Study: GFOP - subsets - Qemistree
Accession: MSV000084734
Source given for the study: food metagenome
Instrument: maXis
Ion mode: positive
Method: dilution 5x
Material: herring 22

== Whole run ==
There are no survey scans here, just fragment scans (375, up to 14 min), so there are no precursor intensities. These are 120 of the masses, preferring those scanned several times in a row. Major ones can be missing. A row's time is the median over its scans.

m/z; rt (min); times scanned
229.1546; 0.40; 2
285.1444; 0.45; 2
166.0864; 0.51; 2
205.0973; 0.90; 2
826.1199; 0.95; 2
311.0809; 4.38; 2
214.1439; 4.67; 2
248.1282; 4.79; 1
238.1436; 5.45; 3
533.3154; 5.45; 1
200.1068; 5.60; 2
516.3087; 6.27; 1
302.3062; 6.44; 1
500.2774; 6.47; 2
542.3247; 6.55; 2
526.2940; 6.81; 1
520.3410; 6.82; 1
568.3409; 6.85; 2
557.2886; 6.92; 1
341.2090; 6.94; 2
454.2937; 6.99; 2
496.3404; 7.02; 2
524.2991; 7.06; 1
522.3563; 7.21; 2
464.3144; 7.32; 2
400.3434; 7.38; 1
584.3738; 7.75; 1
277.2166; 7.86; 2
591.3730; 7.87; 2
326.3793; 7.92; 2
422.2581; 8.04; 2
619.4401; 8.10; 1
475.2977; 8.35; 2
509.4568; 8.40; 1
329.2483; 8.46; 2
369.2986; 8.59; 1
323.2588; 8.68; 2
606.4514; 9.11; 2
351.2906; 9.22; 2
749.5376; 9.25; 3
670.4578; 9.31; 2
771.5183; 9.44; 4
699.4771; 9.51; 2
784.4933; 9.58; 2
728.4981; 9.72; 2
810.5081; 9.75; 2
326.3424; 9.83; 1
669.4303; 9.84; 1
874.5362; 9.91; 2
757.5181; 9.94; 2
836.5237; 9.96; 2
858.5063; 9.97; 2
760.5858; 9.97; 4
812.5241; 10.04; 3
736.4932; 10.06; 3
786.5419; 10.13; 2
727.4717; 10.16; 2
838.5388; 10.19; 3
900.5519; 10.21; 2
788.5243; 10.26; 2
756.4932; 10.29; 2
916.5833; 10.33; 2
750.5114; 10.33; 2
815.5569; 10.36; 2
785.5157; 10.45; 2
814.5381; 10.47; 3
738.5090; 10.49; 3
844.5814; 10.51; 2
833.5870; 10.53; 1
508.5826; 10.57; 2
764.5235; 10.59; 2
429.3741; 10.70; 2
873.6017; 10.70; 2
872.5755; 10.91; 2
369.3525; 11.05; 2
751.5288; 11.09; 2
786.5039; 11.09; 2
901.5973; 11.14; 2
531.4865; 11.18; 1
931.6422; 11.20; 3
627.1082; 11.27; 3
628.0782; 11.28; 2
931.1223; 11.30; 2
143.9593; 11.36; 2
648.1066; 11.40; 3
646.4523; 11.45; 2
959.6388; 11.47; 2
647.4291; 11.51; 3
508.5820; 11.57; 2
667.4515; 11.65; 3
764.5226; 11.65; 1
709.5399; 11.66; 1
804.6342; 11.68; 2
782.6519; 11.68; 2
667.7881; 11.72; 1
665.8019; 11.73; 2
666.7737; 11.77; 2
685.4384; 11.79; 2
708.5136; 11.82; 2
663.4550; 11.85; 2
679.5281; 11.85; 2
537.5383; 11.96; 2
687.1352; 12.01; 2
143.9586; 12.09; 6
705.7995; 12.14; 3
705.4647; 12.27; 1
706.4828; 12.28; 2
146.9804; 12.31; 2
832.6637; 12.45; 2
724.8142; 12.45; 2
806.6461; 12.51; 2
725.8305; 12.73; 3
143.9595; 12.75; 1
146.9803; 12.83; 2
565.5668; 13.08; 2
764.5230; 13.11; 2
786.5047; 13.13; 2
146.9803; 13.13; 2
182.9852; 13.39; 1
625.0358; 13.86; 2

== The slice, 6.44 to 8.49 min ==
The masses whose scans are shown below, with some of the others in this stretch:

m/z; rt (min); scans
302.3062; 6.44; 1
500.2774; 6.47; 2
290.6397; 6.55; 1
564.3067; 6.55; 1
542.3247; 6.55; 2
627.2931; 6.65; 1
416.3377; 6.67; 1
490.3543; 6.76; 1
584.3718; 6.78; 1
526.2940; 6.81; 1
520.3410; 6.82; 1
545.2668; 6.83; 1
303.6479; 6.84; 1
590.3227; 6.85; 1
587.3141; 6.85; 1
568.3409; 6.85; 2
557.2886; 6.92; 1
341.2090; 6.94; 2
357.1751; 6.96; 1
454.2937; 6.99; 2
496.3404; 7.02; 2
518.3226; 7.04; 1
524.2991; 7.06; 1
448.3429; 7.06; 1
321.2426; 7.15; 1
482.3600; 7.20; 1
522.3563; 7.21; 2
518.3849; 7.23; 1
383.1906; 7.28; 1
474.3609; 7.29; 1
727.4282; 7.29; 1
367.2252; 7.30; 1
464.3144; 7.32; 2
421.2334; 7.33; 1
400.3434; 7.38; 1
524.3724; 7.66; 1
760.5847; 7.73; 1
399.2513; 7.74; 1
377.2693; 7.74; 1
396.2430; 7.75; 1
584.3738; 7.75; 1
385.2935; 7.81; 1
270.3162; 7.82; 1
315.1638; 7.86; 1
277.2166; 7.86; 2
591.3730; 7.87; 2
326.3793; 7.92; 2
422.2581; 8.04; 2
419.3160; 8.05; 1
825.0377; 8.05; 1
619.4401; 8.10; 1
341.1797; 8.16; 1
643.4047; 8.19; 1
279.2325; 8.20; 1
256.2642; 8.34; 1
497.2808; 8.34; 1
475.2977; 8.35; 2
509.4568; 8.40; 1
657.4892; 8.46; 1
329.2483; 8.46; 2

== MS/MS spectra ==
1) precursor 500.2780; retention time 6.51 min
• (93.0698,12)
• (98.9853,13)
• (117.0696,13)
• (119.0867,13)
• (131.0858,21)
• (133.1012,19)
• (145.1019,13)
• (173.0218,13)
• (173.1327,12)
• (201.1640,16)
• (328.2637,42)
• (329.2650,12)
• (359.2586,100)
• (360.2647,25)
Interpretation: LPE 20:5, C25H42NO7P, [M+H]+; lysophosphatidylethanolamine by its class-specific fragments.
Peaks:
  93.0698 C7H9+
  98.9853 H4O4P+
  117.0696 C9H9+
  119.0867 C9H11+
  131.0858 C10H11+
  133.1012 C10H13+
  145.1019 C11H13+
  173.0218 C3H10O6P+
  173.1327 C13H17+
  201.1640 C15H21+
  328.2637 C22H34NO+
  359.2586 C23H35O3+

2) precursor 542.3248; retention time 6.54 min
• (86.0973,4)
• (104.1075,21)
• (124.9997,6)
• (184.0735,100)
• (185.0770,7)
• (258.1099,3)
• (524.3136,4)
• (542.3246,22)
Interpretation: [M+H]+ of LPC 20:5, C28H48NO7P (rule-based lipid annotation).
Peaks:
  104.1075 C5H14NO+
  124.9997 C2H6O4P+
  184.0735 C5H15NO4P+
  524.3136 C28H47NO6P+
  542.3246 C28H49NO7P+ (precursor)

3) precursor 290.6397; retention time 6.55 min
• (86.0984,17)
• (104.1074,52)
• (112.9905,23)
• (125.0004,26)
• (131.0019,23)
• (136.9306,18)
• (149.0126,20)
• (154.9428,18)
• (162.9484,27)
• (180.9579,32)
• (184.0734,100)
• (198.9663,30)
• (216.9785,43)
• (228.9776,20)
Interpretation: Formula: undetermined. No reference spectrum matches.

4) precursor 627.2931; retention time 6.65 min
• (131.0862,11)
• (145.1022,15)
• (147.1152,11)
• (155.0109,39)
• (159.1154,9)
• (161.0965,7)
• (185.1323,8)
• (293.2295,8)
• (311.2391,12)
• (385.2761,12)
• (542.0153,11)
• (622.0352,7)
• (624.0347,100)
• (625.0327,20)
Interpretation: Low-mass fragments fit 145.1022 C11H13+, 131.0862 C10H11+. Formula: undetermined. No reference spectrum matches.

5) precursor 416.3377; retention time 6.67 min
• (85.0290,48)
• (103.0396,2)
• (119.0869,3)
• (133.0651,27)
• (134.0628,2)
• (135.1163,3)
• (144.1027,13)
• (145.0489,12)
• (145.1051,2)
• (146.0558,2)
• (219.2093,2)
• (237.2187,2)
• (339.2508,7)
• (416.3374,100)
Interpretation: Level 3: CAR 16:0;O | C23H45NO5 | [M+H]+.
Peaks:
  85.0290 C4H5O2+
  103.0396 C4H7O3+
  119.0869 C9H11+
  133.0651 C9H9O+
  144.1027 C7H14NO2+
  416.3374 C23H46NO5+ (precursor)

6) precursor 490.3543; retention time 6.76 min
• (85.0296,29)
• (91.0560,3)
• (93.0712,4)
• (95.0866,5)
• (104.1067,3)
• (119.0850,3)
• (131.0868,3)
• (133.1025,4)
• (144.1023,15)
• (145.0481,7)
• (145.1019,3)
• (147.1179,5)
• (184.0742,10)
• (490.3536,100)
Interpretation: Low-mass fragments fit 147.1179 C11H15+, 145.1019 C11H13+, 133.1025 C10H13+, 131.0868 C10H11+, 104.1067 C5H14NO+, 95.0866 C7H11+. Formula: undetermined. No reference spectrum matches.

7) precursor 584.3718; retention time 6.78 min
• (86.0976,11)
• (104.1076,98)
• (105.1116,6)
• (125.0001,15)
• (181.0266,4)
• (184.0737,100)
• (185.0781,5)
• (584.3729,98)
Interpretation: Lipid: LPC 23:5 (C31H54NO7P, [M+H]+).
Peaks:
  86.0976 C5H12N+
  104.1076 C5H14NO+
  125.0001 C2H6O4P+
  181.0266 C5H10O5P+
  184.0737 C5H15NO4P+
  584.3729 C31H55NO7P+ (precursor)

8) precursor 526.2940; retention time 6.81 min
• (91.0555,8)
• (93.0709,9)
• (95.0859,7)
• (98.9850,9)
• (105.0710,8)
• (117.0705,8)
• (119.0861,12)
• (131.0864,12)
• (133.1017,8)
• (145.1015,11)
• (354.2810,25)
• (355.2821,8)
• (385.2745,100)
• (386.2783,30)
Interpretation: [M+H]+ of LPE 22:6, C27H44NO7P (rule-based lipid annotation).
Peaks:
  91.0555 C7H7+
  93.0709 C7H9+
  95.0859 C7H11+
  98.9850 H4O4P+
  105.0710 C8H9+
  117.0705 C9H9+
  119.0861 C9H11+
  131.0864 C10H11+
  133.1017 C10H13+
  145.1015 C11H13+
  354.2810 C24H36NO+
  385.2745 C25H37O3+

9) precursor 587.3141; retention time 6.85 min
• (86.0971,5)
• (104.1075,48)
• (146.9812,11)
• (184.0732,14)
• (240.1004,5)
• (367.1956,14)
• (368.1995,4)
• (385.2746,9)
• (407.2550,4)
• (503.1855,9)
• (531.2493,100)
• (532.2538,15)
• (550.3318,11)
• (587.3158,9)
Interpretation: Low-mass fragments fit 104.1075 C5H14NO+, 86.0971 C5H12N+. Formula: undetermined. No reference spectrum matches.

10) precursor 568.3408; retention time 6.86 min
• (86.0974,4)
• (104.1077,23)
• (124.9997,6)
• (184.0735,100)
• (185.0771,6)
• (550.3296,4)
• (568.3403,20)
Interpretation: lysophosphatidylcholine; LPC 22:6; C30H50NO7P; [M+H]+.
Peaks:
  104.1077 C5H14NO+
  124.9997 C2H6O4P+
  184.0735 C5H15NO4P+
  568.3403 C30H51NO7P+ (precursor)

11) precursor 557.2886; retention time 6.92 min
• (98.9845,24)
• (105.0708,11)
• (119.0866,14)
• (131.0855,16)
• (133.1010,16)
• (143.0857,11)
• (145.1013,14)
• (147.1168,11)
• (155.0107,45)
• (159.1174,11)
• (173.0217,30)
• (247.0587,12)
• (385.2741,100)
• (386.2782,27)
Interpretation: A weak lead: LPG 22:6, C28H45O9P, [M+H]+.
Peaks:
  98.9845 H4O4P+
  105.0708 C8H9+
  119.0866 C9H11+
  131.0855 C10H11+
  133.1010 C10H13+
  143.0857 C11H11+
  145.1013 C11H13+
  147.1168 C11H15+
  155.0107 C3H8O5P+
  159.1174 C12H15+
  173.0217 C3H10O6P+
  247.0587 C6H16O8P+

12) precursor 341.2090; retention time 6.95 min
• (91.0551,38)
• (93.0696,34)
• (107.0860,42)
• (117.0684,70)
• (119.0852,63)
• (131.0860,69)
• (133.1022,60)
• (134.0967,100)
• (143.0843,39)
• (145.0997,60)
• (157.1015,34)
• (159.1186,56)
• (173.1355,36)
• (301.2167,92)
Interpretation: Ion formula probably C20H30NaO3+.
Peaks:
  91.0551 C7H7+
  93.0696 C7H9+
  107.0860 C8H11+
  119.0852 C9H11+
  131.0860 C10H11+
  133.1022 C10H13+
  157.1015 C12H13+
  301.2167 C20H29O2+

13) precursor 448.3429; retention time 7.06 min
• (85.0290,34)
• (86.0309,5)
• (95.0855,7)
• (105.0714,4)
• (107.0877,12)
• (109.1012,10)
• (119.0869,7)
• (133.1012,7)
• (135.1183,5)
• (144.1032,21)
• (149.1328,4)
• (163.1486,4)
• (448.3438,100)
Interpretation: Ion formula C27H46NO4+; adduct and structure open. Likely class: Fatty Acyls.
Peaks:
  85.0290 C4H5O2+
  95.0855 C7H11+
  109.1012 C8H13+
  119.0869 C9H11+
  133.1012 C10H13+
  135.1183 C10H15+
  144.1032 C7H14NO2+
  149.1328 C11H17+
  163.1486 C12H19+
  448.3438 C27H46NO4+ (precursor)

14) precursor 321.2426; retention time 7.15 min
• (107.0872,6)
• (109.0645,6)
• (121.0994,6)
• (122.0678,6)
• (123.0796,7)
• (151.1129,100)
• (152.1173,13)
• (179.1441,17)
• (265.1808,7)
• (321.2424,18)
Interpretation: [M+H]+ of C20H32O3; a weak lead is 11-(3,4-dimethyl-5-propylfuran-2-yl)undec-10-enoic acid, CCCc1oc(C=CCCCCCCCCC(=O)O)c(C)c1C or something close to it.
Peaks:
  109.0645 C7H9O+
  151.1129 C10H15O+
  179.1441 C12H19O+
  265.1808 C16H25O3+
  321.2424 C20H33O3+ (precursor)

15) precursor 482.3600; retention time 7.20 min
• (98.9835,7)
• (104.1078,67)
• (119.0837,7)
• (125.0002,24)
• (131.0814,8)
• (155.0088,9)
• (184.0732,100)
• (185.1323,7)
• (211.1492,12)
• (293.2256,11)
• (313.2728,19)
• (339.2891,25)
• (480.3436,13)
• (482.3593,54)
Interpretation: Likely the lipid LPC O-16:0 (C24H52NO6P, [M+H]+).
Peaks:
  104.1078 C5H14NO+
  125.0002 C2H6O4P+
  184.0732 C5H15NO4P+
  185.1323 C14H17+
  211.1492 C16H19+
  293.2256 C15H34O3P+
  339.2891 C21H39O3+
  482.3593 C24H53NO6P+ (precursor)

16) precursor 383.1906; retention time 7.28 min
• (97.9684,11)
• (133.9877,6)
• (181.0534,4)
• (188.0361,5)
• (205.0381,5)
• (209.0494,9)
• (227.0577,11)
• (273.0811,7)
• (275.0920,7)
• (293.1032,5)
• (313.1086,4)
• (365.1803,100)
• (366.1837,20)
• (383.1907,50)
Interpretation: Neutral losses: H2O to 365.1803. Ranked ion formulas (unconfirmed): C15H28N4NaO6+ 0.11. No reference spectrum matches.

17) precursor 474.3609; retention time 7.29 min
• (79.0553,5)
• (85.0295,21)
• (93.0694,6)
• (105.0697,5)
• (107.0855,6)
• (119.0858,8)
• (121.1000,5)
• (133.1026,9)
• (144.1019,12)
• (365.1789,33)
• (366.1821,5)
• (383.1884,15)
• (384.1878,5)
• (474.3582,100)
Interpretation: Low-mass fragments fit 119.0858 C9H11+, 107.0855 C8H11+, 105.0697 C8H9+, 85.0295 C4H5O2+, 79.0553 C6H7+. Formula: undetermined. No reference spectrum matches.

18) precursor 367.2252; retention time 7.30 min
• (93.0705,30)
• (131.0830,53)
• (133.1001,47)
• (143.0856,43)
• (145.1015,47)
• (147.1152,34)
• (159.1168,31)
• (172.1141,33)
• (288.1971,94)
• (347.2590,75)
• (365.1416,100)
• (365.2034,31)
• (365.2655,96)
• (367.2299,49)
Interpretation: Ion formula probably C22H32NaO3+.

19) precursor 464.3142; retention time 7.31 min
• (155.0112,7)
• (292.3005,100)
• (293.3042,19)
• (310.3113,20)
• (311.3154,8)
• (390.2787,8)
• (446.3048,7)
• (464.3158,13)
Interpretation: Ion C23H47NO6P+, likely [M+H]+ of C23H46NO6P; structure open. Likely class: Glycerophospholipids.
Peaks:
  155.0112 C3H8O5P+
  292.3005 C20H38N+
  310.3113 C20H40NO+
  390.2787 C20H41NO4P+
  446.3048 C23H45NO5P+
  464.3158 C23H47NO6P+ (precursor)
Possible structures for C23H46NO6P [M+H]+ (probability):
  CCCCCC=CCC=CCCCCCCCCNCCOP(=O)(O)OCC(O)CO (in silico) 0.14
  not listed 0.86

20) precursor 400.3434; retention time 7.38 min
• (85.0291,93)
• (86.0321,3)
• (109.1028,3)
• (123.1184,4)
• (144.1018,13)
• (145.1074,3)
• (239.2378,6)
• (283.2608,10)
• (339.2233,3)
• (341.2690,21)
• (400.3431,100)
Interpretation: Lipid: CAR 16:0 (C23H45NO4, [M+H]+).
Peaks:
  85.0291 C4H5O2+
  144.1018 C7H14NO2+
  239.2378 C16H31O+
  341.2690 C20H37O4+
  400.3431 C23H46NO4+ (precursor)

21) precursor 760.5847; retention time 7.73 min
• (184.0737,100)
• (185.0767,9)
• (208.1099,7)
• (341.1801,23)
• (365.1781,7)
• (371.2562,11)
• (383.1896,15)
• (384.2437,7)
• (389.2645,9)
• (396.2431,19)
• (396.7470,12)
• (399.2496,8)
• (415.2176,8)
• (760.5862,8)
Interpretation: Level 3: PC 34:1 | C42H82NO8P | [M+H]+. Sum composition; the individual chains are not resolved.
Peaks:
  184.0737 C5H15NO4P+
  208.1099 C8H19NO3P+
  371.2562 C17H40O6P+
  396.2431 C22H37O4P+•
  760.5862 C42H83NO8P+ (precursor)

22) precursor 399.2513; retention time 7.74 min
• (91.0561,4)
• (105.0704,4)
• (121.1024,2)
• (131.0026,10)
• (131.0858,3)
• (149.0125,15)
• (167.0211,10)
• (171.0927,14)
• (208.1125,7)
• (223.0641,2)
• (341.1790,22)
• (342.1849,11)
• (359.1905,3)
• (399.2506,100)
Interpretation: Ion formula C23H36NaO4+; adduct and structure open. Another ion of the same compound would help confirm this.

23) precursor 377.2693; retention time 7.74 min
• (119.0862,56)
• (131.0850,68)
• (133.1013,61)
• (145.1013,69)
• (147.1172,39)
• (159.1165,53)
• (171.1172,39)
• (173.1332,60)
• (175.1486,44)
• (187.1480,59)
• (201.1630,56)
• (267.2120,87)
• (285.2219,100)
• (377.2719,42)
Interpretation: Ion formula C23H37O4+; adduct and structure open.
Peaks:
  119.0862 C9H11+
  133.1013 C10H13+
  145.1013 C11H13+
  147.1172 C11H15+
  159.1165 C12H15+
  171.1172 C13H15+
  173.1332 C13H17+
  175.1486 C13H19+
  187.1480 C14H19+
  267.2120 C20H27+
  285.2219 C20H29O+
  377.2719 C23H37O4+ (precursor)

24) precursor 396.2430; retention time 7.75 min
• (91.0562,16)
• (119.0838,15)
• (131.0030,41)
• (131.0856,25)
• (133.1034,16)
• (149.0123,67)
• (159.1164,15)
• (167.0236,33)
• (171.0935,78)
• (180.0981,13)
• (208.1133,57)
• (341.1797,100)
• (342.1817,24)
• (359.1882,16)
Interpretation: Low-mass fragments fit 131.0856 C10H11+. Formula: undetermined. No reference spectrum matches.

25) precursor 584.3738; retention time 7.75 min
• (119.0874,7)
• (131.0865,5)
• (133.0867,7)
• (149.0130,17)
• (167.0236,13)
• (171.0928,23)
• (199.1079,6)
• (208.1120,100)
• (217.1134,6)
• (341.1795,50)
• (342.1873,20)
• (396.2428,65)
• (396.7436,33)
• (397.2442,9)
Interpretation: Low-mass fragments fit 133.0867 C6H13O3+, 131.0865 C10H11+. Formula: undetermined. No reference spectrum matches.

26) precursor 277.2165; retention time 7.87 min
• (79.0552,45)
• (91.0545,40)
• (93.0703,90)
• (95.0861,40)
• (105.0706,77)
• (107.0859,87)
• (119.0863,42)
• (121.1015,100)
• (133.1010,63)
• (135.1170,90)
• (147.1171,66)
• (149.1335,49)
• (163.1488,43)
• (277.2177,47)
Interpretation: Ion formula C18H29O2+; adduct and structure open.
Peaks:
  79.0552 C6H7+
  91.0545 C7H7+
  93.0703 C7H9+
  95.0861 C7H11+
  105.0706 C8H9+
  107.0859 C8H11+
  119.0863 C9H11+
  121.1015 C9H13+
  133.1010 C10H13+
  135.1170 C10H15+
  147.1171 C11H15+
  149.1335 C11H17+
  163.1488 C12H19+
  277.2177 C18H29O2+ (precursor)

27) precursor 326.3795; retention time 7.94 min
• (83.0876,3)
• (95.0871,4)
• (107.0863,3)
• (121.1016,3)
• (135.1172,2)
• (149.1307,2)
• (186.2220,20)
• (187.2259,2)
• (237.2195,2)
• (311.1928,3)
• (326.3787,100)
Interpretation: Ion formula C22H48N+; adduct and structure open. Likely class: Organonitrogen compounds.
Peaks:
  186.2220 C12H28N+
  326.3787 C22H48N+ (precursor)

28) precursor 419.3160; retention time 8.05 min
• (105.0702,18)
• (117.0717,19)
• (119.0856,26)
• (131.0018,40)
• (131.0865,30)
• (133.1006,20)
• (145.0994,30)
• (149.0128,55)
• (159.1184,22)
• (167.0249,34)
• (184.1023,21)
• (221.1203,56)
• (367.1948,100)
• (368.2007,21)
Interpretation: Low-mass fragments fit 131.0865 C10H11+, 119.0856 C9H11+, 105.0702 C8H9+. Formula: undetermined. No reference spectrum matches.

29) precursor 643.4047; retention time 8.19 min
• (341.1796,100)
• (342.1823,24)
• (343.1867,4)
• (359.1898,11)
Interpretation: Formula: undetermined. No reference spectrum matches.

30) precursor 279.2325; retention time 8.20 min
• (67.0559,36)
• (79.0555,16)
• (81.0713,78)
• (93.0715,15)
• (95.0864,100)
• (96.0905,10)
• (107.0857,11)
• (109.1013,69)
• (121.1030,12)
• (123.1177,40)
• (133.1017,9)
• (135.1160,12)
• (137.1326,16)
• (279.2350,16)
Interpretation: Low-mass fragments fit 137.1326 C10H17+, 133.1017 C10H13+, 123.1177 C9H15+, 109.1013 C8H13+, 107.0857 C8H11+, 95.0864 C7H11+. Formula: undetermined. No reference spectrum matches.

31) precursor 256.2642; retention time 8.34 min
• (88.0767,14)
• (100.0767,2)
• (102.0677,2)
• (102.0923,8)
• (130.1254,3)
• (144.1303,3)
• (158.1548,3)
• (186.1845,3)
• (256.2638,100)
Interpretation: Ion C16H34NO+, likely [M+H]+ of C16H33NO; structure open.
Peaks:
  88.0767 C4H10NO+
  100.0767 C5H10NO+
  102.0923 C5H12NO+
  158.1548 C9H20NO+
  256.2638 C16H34NO+ (precursor)

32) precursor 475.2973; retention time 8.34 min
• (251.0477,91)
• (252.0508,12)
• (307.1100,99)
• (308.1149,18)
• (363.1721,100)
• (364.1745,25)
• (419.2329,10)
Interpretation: Ion C28H44O4P+, likely [M+H]+ of C28H43O4P; structure open. Likely class: Organic phosphoric acids and derivatives.
Peaks:
  251.0477 C12H12O4P+
  307.1100 C16H20O4P+
  363.1721 C20H28O4P+

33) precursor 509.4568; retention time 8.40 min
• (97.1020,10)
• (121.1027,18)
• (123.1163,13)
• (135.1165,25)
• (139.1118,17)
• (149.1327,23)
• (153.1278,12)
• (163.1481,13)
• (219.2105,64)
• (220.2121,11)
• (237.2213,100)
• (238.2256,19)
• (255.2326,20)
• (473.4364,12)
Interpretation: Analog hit: *OC(CC=CCCCCCCCC(=O)O)CCCCCC with * = one 16:1 acyl chain | [M+H]+ | delta -26.0157 | -C2H2. That gives C32H60O4 ([M+H]+). The link is tentative.
Peaks:
  123.1163 C9H15+
  135.1165 C10H15+
  139.1118 C9H15O+
  149.1327 C11H17+
  153.1278 C10H17O+
  163.1481 C12H19+
  219.2105 C16H27+
  237.2213 C16H29O+
  255.2326 C16H31O2+

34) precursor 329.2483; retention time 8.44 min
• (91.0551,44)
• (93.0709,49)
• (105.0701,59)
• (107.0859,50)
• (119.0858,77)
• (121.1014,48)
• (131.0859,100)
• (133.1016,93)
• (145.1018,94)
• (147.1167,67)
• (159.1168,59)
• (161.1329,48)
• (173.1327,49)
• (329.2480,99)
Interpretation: Ion formula C22H33O2+; adduct and structure open. Likely class: Fatty Acyls.
Peaks:
  91.0551 C7H7+
  93.0709 C7H9+
  105.0701 C8H9+
  107.0859 C8H11+
  119.0858 C9H11+
  121.1014 C9H13+
  131.0859 C10H11+
  133.1016 C10H13+
  145.1018 C11H13+
  147.1167 C11H15+
  159.1168 C12H15+
  161.1329 C12H17+
  173.1327 C13H17+
  329.2480 C22H33O2+ (precursor)

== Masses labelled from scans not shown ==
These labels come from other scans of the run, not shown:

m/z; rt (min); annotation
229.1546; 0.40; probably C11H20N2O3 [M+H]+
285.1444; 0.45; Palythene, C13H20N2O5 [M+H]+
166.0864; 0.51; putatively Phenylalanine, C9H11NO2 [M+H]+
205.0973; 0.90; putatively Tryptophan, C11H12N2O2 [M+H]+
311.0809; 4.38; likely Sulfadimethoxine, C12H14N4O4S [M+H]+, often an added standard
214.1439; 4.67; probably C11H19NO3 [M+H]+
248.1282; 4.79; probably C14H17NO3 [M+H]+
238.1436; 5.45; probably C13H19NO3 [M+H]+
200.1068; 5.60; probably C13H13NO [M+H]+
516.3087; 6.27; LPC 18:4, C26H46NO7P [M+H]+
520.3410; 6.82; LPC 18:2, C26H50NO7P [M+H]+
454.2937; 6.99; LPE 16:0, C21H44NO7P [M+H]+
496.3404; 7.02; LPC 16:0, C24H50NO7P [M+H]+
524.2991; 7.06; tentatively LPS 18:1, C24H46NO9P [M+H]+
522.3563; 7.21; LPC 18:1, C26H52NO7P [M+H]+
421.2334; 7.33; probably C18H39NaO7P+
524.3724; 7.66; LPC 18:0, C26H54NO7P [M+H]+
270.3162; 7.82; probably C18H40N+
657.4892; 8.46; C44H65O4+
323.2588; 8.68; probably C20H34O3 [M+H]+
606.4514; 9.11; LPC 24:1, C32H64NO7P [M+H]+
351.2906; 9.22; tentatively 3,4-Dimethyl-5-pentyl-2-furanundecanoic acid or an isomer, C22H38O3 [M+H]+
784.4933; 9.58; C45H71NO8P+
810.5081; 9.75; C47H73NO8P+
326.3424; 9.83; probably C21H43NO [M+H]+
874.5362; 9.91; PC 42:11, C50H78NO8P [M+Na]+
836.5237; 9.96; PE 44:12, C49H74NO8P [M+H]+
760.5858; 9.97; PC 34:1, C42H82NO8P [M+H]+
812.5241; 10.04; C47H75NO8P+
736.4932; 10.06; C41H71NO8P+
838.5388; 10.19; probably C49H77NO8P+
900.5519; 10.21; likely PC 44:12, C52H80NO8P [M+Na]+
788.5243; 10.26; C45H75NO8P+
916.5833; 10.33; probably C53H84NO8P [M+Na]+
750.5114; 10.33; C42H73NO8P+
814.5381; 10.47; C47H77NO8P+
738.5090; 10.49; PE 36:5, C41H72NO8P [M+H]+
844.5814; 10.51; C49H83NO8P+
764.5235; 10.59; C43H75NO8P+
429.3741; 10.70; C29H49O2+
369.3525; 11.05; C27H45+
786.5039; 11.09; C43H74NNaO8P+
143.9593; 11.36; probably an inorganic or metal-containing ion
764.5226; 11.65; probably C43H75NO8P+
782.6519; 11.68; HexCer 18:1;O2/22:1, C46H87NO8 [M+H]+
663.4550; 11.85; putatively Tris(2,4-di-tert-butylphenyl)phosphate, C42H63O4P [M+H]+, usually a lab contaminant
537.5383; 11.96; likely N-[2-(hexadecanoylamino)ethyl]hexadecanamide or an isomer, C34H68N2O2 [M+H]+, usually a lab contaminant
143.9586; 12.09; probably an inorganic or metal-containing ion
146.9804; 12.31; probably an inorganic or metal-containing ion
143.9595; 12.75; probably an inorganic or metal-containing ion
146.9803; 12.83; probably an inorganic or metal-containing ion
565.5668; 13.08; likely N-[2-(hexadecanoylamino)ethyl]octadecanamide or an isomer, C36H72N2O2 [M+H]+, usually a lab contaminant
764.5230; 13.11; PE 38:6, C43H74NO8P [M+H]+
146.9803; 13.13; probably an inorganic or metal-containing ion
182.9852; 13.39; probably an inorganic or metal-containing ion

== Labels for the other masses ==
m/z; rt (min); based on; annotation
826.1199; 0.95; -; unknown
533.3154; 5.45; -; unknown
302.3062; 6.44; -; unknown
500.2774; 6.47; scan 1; LPE 20:5, C25H42NO7P [M+H]+
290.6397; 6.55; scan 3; unknown
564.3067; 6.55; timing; probably [M+Na]+ of the molecule that gives 542.3247 (LPC 20:5)
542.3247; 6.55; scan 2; LPC 20:5, C28H48NO7P [M+H]+
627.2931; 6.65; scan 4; unknown
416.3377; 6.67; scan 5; CAR 16:0;O, C23H45NO5 [M+H]+
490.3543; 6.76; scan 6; unknown
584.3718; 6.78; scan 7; LPC 23:5, C31H54NO7P [M+H]+
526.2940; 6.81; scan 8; LPE 22:6, C27H44NO7P [M+H]+
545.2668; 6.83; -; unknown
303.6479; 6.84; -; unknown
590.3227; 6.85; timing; probably [M+Na]+ of the molecule that gives 568.3409 (LPC 22:6)
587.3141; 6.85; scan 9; unknown
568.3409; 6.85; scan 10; LPC 22:6, C30H50NO7P [M+H]+
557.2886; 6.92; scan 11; tentatively LPG 22:6, C28H45O9P [M+H]+
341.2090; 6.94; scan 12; tentatively C20H30NaO3+
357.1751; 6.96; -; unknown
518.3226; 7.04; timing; probably [M+Na]+ of the molecule that gives 496.3404 (LPC 16:0)
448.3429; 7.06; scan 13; C27H46NO4+
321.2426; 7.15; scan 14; tentatively 11-(3,4-dimethyl-5-propylfuran-2-yl)undec-10-enoic acid or an isomer, C20H32O3 [M+H]+
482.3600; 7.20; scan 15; likely LPC O-16:0, C24H52NO6P [M+H]+
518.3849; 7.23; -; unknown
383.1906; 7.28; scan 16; unknown
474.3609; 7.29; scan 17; unknown
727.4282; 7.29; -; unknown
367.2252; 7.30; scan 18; tentatively C22H32NaO3+
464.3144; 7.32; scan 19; probably C23H46NO6P [M+H]+
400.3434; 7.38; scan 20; CAR 16:0, C23H45NO4 [M+H]+
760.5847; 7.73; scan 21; PC 34:1, C42H82NO8P [M+H]+
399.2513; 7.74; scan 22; probably C23H36NaO4+
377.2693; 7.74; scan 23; C23H37O4+
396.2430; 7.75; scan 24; unknown
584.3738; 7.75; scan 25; unknown
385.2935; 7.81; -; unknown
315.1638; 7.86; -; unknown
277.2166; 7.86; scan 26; C18H29O2+
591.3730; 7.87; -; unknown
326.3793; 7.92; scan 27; C22H48N+
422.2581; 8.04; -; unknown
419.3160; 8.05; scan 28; unknown
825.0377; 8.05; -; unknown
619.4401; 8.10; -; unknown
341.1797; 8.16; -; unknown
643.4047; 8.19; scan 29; unknown
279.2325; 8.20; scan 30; unknown
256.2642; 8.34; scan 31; probably C16H33NO [M+H]+
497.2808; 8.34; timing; probably [M+Na]+ of the molecule that gives 475.2977 (C28H43O4P)
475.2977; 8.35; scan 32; probably C28H43O4P [M+H]+
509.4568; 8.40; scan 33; probably C32H60O4 [M+H]+
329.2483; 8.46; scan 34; C22H33O2+
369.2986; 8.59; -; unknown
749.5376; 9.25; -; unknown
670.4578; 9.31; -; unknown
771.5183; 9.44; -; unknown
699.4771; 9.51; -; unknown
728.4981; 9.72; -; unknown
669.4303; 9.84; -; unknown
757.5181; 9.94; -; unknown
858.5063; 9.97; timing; probably [M+Na]+ of the molecule that gives 836.5237 (PE 44:12)
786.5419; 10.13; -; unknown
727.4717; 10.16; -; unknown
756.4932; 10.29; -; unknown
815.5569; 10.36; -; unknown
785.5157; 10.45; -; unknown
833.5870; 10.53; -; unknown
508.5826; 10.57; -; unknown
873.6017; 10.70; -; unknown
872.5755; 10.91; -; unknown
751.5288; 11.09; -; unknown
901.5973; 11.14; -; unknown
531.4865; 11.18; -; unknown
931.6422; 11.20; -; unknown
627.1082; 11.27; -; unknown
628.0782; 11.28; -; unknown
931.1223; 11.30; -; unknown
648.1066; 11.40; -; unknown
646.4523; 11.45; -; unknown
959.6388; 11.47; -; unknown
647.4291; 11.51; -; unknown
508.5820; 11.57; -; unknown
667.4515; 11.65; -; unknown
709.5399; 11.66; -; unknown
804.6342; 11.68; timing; probably [M+Na]+ of the molecule that gives 782.6519 (HexCer 18:1;O2/22:1)
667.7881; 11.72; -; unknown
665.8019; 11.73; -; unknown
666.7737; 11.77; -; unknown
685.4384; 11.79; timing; probably [M+Na]+ of the molecule that gives 663.4550 (putatively Tris(2,4-di-tert-butylphenyl)phosphate), usually a lab contaminant
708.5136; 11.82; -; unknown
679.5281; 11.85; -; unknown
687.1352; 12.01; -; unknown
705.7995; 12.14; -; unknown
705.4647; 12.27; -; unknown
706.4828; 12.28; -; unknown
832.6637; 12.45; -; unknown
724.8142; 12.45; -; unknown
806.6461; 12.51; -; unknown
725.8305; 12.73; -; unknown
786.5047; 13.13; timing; probably [M+Na]+ of the molecule that gives 764.5230 (PE 38:6)
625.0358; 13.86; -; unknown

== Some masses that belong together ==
- At 6.55 min, 2 masses probably come from one molecule, LPC 20:5 (C28H48NO7P): 542.3247 [M+H]+ and 564.3067 [M+Na]+.
- At 6.85 min, 2 masses probably come from one molecule, LPC 22:6 (C30H50NO7P): 568.3409 [M+H]+ and 590.3227 [M+Na]+.
- At 7.02 min, 2 masses probably come from one molecule, LPC 16:0 (C24H50NO7P): 496.3404 [M+H]+ and 518.3226 [M+Na]+.
- At 8.35 min, 2 masses probably come from one molecule, C28H43O4P: 475.2977 [M+H]+ and 497.2808 [M+Na]+.
- At 9.96 min, 2 masses probably come from one molecule, PE 44:12 (C49H74NO8P): 836.5237 [M+H]+ and 858.5063 [M+Na]+.
- At 11.68 min, 2 masses probably come from one molecule, HexCer 18:1;O2/22:1 (C46H87NO8): 782.6519 [M+H]+ and 804.6342 [M+Na]+.
- At 11.85 min, 2 masses probably come from one molecule, putatively Tris(2,4-di-tert-butylphenyl)phosphate (C42H63O4P), usually a lab contaminant: 663.4550 [M+H]+ and 685.4384 [M+Na]+.
- At 13.11 min, 2 masses probably come from one molecule, PE 38:6 (C43H74NO8P): 764.5230 [M+H]+ and 786.5047 [M+Na]+.